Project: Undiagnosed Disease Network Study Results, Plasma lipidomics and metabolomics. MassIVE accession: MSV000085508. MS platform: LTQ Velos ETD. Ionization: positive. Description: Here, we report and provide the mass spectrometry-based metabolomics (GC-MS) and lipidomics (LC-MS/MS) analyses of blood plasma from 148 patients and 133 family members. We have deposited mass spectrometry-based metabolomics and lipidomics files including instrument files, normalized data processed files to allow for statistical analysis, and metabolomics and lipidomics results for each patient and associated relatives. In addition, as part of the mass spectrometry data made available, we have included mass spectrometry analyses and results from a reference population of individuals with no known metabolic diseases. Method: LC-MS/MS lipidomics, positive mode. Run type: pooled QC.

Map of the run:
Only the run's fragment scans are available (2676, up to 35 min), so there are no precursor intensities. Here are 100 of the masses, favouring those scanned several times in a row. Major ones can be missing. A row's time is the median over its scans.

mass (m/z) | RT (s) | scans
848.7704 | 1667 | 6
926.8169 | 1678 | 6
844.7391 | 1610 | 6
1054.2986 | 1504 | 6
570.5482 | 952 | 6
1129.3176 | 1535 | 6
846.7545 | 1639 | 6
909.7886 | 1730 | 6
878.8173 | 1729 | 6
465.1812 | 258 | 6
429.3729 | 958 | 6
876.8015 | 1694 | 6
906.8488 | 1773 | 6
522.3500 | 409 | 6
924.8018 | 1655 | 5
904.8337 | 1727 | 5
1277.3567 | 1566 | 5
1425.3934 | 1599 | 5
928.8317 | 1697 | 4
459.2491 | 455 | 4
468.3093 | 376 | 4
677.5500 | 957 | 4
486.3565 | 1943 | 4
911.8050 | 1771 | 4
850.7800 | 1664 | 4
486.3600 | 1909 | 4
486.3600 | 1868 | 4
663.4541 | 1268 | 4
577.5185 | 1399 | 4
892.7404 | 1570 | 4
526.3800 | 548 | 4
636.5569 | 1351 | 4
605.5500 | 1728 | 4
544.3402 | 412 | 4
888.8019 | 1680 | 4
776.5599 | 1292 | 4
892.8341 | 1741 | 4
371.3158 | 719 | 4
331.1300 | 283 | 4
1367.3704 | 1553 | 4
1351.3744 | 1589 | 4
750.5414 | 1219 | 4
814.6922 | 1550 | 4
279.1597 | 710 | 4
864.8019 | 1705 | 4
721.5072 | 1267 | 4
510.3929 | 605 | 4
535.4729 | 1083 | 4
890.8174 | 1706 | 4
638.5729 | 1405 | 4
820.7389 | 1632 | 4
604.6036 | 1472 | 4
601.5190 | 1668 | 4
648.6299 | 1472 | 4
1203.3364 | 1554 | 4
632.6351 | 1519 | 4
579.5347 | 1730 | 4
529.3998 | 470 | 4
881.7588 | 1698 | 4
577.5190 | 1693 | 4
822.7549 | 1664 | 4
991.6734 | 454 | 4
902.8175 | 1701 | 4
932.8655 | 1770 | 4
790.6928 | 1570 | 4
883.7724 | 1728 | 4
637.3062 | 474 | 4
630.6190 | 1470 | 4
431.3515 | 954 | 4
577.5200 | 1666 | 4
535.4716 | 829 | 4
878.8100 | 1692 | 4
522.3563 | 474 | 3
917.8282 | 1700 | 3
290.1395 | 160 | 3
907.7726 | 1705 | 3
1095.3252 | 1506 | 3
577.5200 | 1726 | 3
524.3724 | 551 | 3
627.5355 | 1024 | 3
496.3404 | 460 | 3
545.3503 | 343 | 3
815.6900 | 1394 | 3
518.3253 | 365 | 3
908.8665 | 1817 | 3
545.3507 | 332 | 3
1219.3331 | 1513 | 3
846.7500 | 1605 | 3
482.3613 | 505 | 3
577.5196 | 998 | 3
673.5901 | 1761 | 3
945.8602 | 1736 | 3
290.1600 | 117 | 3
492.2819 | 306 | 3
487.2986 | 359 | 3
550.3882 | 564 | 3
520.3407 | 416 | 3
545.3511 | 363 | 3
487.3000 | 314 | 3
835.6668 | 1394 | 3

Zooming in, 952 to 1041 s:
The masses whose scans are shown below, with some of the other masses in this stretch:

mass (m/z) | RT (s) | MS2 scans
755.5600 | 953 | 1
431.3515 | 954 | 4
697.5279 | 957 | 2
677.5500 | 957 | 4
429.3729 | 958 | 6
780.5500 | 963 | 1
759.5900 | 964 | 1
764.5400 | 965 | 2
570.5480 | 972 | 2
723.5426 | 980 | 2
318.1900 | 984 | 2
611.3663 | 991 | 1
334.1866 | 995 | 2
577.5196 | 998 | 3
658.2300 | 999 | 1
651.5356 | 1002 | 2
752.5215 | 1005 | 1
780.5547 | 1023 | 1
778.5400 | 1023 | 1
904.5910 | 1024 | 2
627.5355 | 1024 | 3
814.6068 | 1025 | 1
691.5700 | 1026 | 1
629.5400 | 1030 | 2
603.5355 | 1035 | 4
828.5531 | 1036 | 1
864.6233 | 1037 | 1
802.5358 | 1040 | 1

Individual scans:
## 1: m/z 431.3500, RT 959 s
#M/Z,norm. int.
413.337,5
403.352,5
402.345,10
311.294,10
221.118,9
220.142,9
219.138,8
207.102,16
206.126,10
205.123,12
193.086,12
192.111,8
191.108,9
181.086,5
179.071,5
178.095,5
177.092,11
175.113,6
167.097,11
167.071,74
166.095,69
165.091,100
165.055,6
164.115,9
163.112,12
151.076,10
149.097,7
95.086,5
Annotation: Tentative composition C28H47O3+. This scan alone may not settle the call. Confidence 0.59.
Ranked candidates for C28H46O3 [M+H]+:
  CC(=CCC1=C(O)C(C)=C(C)C(=O)C1=O)CCCC(C)CCCC(C)CCCC(C)C 14%
  CC1=C(C)C2=C(CCC(C)(CCCC(C)CCCC(C)CCCC(C)C)O2)C(=O)C1=O 10%
  not listed 76%
Assigned peaks:
  311.294 = C20H39O2+ (loss of C8H8O)
  221.118 = C13H17O3+
  219.138 = C14H19O2+
  207.102 = C12H15O3+
  205.123 = C13H17O2+
  193.086 = C11H13O3+
  191.108 = C12H15O2+
  181.086 = C10H13O3+
  179.071 = C10H11O3+
  177.092 = C11H13O2+
  175.113 = C12H15O+
  167.071 = C9H11O3+
  165.091 = C10H13O2+
  165.055 = C9H9O3+
  163.112 = C11H15O+
  151.076 = C9H11O2+
  149.097 = C10H13O+
  95.086 = C7H11+

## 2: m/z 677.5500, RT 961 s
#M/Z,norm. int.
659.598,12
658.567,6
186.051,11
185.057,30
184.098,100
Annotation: Likely inorganic or metal-containing ion. This scan alone may not settle the call. Confidence 0.78.

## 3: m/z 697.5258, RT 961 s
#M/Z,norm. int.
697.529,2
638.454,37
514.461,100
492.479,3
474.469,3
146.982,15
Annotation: [M+Na]+ of SM 32:1;O2, C37H75N2O6P. Confidence 0.97.
Assigned peaks:
  697.529 = C37H75N2NaO6P+ (precursor)
  638.454 = C34H66NNaO6P+ (loss of C3H9N)
  146.982 = C2H5NaO4P+

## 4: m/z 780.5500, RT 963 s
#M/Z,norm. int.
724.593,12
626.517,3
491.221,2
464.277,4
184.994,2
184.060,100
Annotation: Tentative composition C44H79NO8P+. This scan alone may not settle the call. Confidence 0.64.
Assigned peaks:
  184.060 = C8H10NO4+

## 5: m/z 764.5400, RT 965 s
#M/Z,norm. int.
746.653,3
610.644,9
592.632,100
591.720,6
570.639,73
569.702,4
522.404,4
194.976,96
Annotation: Tentative composition C40H79NO10P+. This scan alone may not settle the call. Some main peaks are unassigned, so the spectrum may be mixed.

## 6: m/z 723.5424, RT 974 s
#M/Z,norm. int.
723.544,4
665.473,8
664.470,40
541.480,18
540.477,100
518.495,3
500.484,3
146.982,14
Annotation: A weak lead: SM 34:2;O2, C39H77N2O6P, [M+Na]+. Confidence 0.53.
Assigned peaks:
  723.544 = C39H77N2NaO6P+ (precursor)
  664.470 = C36H68NNaO6P+ (loss of C3H9N)
  146.982 = C2H5NaO4P+

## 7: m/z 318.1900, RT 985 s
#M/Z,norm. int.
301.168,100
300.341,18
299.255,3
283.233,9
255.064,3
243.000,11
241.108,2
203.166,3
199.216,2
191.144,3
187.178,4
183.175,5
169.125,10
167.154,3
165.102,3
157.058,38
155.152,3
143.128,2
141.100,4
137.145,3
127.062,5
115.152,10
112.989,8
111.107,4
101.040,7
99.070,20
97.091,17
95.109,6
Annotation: The ion is C15H28NO6+. This scan alone may not settle the call. Some main peaks are unassigned, so the spectrum may be mixed.

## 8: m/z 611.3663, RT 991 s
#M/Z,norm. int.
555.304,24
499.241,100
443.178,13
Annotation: Tentative composition C40H52O3P+. Confidence 0.66.
Ranked candidates for C40H51O3P [M+H]+:
  CC(C)(C)c1ccc(OP(Oc2ccc(-c3ccccc3)cc2)Oc2ccc(C(C)(C)C)cc2C(C)(C)C)c(C(C)(C)C)c1 (in silico) 10%
  not listed 90%
Assigned peaks:
  555.304 = C36H44O3P+ (loss of C4H8)
  499.241 = C32H36O3P+ (loss of C8H16)
  443.178 = C28H28O3P+ (loss of C12H24)

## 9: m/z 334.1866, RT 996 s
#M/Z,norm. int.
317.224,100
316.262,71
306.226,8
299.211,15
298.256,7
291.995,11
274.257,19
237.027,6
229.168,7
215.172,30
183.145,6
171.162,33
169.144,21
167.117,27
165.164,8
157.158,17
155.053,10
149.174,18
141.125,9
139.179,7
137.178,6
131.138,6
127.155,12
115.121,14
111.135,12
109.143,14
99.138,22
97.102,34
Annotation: Small ions: 169.144 C8H17N4+. No formula scored well. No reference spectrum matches.

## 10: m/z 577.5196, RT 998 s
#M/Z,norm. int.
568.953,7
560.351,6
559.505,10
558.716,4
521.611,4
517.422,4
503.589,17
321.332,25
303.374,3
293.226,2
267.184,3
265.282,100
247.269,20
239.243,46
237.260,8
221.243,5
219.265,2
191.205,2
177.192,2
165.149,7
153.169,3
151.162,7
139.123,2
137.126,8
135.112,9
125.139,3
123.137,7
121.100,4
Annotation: The ion is C37H69O4+. This scan alone may not settle the call.

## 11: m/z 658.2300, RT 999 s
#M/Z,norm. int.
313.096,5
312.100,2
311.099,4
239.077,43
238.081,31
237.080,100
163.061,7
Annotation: Candidate ion formulas, none certain: C37H40NO6S2+ 0.10. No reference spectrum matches.

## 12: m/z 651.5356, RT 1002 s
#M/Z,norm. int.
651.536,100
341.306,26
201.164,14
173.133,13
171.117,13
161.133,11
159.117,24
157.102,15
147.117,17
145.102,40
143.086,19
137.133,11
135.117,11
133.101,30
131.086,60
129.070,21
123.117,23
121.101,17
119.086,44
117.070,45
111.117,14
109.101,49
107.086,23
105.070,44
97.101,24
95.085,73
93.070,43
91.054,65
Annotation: Ion C43H71O4+, likely [M+H-H2O]+ of C43H72O5; structure open. Confidence 0.95.
Assigned peaks:
  651.536 = C43H71O4+ (precursor)
  341.306 = C21H41O3+
  201.164 = C15H21+
  173.133 = C13H17+
  171.117 = C13H15+
  161.133 = C12H17+
  159.117 = C12H15+
  157.102 = C12H13+
  147.117 = C11H15+
  145.102 = C11H13+
  143.086 = C11H11+
  137.133 = C10H17+
  135.117 = C10H15+
  133.101 = C10H13+
  131.086 = C10H11+
  129.070 = C10H9+
  123.117 = C9H15+
  121.101 = C9H13+
  119.086 = C9H11+
  117.070 = C9H9+
  111.117 = C8H15+
  109.101 = C8H13+
  107.086 = C8H11+
  105.070 = C8H9+
  97.101 = C7H13+
  95.085 = C7H11+
  93.070 = C7H9+
  91.054 = C7H7+

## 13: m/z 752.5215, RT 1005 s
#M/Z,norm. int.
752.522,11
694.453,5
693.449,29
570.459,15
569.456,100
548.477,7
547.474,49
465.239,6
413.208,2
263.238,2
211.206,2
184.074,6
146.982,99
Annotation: Ion C40H76NNaO8P+, likely [M+Na]+ of C40H76NO8P; structure open. Confidence 0.99.
Assigned peaks:
  752.522 = C40H76NNaO8P+ (precursor)
  693.449 = C37H67NaO8P+ (loss of C3H9N)
  547.474 = C35H63O4+
  465.239 = C23H39NaO6P+
  146.982 = C2H5NaO4P+

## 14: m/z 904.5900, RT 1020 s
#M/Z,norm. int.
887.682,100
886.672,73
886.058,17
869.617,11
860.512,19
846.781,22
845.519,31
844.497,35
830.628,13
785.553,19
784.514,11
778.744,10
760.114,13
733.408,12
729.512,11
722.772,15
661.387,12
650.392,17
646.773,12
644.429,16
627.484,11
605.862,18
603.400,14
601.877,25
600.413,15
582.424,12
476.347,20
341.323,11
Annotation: Tentative composition C47H87NO13P+. This scan alone may not settle the call. Some main peaks are unassigned, so the spectrum may be mixed.

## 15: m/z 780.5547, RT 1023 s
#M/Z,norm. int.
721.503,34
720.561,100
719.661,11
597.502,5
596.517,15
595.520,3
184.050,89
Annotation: The ion is C44H79NO8P+. This scan alone may not settle the call. Confidence 0.96.
Assigned peaks:
  721.503 = C41H72NO7P+•

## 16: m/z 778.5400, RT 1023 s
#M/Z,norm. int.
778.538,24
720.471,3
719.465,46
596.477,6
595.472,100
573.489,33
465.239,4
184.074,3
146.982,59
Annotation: Tentative composition C42H78NNaO8P+. Confidence 0.51.
Assigned peaks:
  778.538 = C42H78NNaO8P+ (precursor)
  719.465 = C39H69NaO8P+ (loss of C3H9N)
  573.489 = C37H65O4+
  146.982 = C2H5NaO4P+

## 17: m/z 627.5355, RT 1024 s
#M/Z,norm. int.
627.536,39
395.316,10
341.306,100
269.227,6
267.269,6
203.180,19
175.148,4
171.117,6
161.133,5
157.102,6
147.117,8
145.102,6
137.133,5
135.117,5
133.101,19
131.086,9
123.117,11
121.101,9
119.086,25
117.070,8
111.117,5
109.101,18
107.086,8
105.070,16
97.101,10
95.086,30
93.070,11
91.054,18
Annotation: Tentative composition C41H71O4+.
Assigned peaks:
  627.536 = C41H71O4+ (precursor)
  395.316 = C24H43O4+
  341.306 = C21H41O3+
  269.227 = C20H29+
  267.269 = C18H35O+
  203.180 = C15H23+
  175.148 = C13H19+
  171.117 = C13H15+
  161.133 = C12H17+
  157.102 = C12H13+
  147.117 = C11H15+
  145.102 = C11H13+
  137.133 = C10H17+
  135.117 = C10H15+
  133.101 = C10H13+
  131.086 = C10H11+
  123.117 = C9H15+
  121.101 = C9H13+
  119.086 = C9H11+
  117.070 = C9H9+
  111.117 = C8H15+
  109.101 = C8H13+
  107.086 = C8H11+
  105.070 = C8H9+
  97.101 = C7H13+
  95.086 = C7H11+
  93.070 = C7H9+
  91.054 = C7H7+

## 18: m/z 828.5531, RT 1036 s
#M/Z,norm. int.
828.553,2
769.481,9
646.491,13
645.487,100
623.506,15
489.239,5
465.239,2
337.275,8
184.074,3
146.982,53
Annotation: Ion C46H80NNaO8P+, likely [M+Na]+ of C46H80NO8P; structure open. Confidence 0.99.
Assigned peaks:
  828.553 = C46H80NNaO8P+ (precursor)
  769.481 = C43H71NaO8P+ (loss of C3H9N)
  623.506 = C41H67O4+
  337.275 = C21H37O3+
  146.982 = C2H5NaO4P+

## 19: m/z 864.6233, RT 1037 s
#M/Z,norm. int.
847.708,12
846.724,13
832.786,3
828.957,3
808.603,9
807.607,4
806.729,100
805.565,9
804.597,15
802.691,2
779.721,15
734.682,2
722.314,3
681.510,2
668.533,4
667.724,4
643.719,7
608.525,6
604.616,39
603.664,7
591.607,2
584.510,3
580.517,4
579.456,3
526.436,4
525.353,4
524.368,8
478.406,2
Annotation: Tentative composition C46H90NO11S+. This scan alone may not settle the call. Some main peaks are unassigned, so the spectrum may be mixed.

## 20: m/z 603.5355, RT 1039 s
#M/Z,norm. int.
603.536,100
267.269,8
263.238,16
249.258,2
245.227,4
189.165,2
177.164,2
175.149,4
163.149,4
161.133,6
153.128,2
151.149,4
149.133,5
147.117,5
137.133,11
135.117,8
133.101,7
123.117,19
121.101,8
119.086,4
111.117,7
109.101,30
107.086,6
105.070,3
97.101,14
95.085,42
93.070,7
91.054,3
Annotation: Ion C39H71O4+, likely [M+H-H2O]+ of C39H72O5; structure open. Confidence 0.92.
Assigned peaks:
  603.536 = C39H71O4+ (precursor)
  267.269 = C18H35O+
  263.238 = C18H31O+
  249.258 = C18H33+
  245.227 = C18H29+
  189.165 = C14H21+
  177.164 = C13H21+
  175.149 = C13H19+
  163.149 = C12H19+
  161.133 = C12H17+
  153.128 = C10H17O+
  151.149 = C11H19+
  149.133 = C11H17+
  147.117 = C11H15+
  137.133 = C10H17+
  135.117 = C10H15+
  133.101 = C10H13+
  123.117 = C9H15+
  121.101 = C9H13+
  119.086 = C9H11+
  111.117 = C8H15+
  109.101 = C8H13+
  107.086 = C8H11+
  105.070 = C8H9+
  97.101 = C7H13+
  95.085 = C7H11+
  93.070 = C7H9+
  91.054 = C7H7+

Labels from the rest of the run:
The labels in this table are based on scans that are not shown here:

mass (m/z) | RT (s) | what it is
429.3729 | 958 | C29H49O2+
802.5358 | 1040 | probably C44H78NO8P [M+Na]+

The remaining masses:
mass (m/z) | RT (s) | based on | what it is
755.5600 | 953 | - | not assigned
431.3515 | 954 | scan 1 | tentatively C28H47O3+
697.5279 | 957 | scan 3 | SM 32:1;O2, C37H75N2O6P [M+Na]+
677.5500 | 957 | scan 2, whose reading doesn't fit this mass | not assigned
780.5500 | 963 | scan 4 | tentatively C44H79NO8P+
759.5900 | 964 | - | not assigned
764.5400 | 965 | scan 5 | tentatively C40H79NO10P+ (the spectrum may be mixed)
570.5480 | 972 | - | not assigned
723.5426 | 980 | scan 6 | tentatively SM 34:2;O2, C39H77N2O6P [M+Na]+
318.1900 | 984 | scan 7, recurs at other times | probably C15H28NO6+ (the spectrum may be mixed) (perhaps background, or a peak's tail)
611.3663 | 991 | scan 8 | tentatively C40H52O3P+
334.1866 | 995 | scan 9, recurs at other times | not assigned (perhaps background, or a peak's tail)
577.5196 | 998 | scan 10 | probably C37H69O4+
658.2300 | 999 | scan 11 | not assigned
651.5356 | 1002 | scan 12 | probably C43H72O5 [M+H-H2O]+
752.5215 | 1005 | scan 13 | probably C40H76NO8P [M+Na]+
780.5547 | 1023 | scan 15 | probably C44H79NO8P+
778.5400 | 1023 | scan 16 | tentatively C42H78NNaO8P+
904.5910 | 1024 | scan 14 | tentatively C47H87NO13P+ (the spectrum may be mixed)
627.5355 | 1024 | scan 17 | tentatively C41H71O4+
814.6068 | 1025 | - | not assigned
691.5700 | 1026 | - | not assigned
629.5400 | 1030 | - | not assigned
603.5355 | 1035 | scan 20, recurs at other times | probably C39H72O5 [M+H-H2O]+ (perhaps background, or a peak's tail)
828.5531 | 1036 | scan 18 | probably C46H80NO8P [M+Na]+
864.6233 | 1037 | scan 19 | tentatively C46H90NO11S+ (the spectrum may be mixed)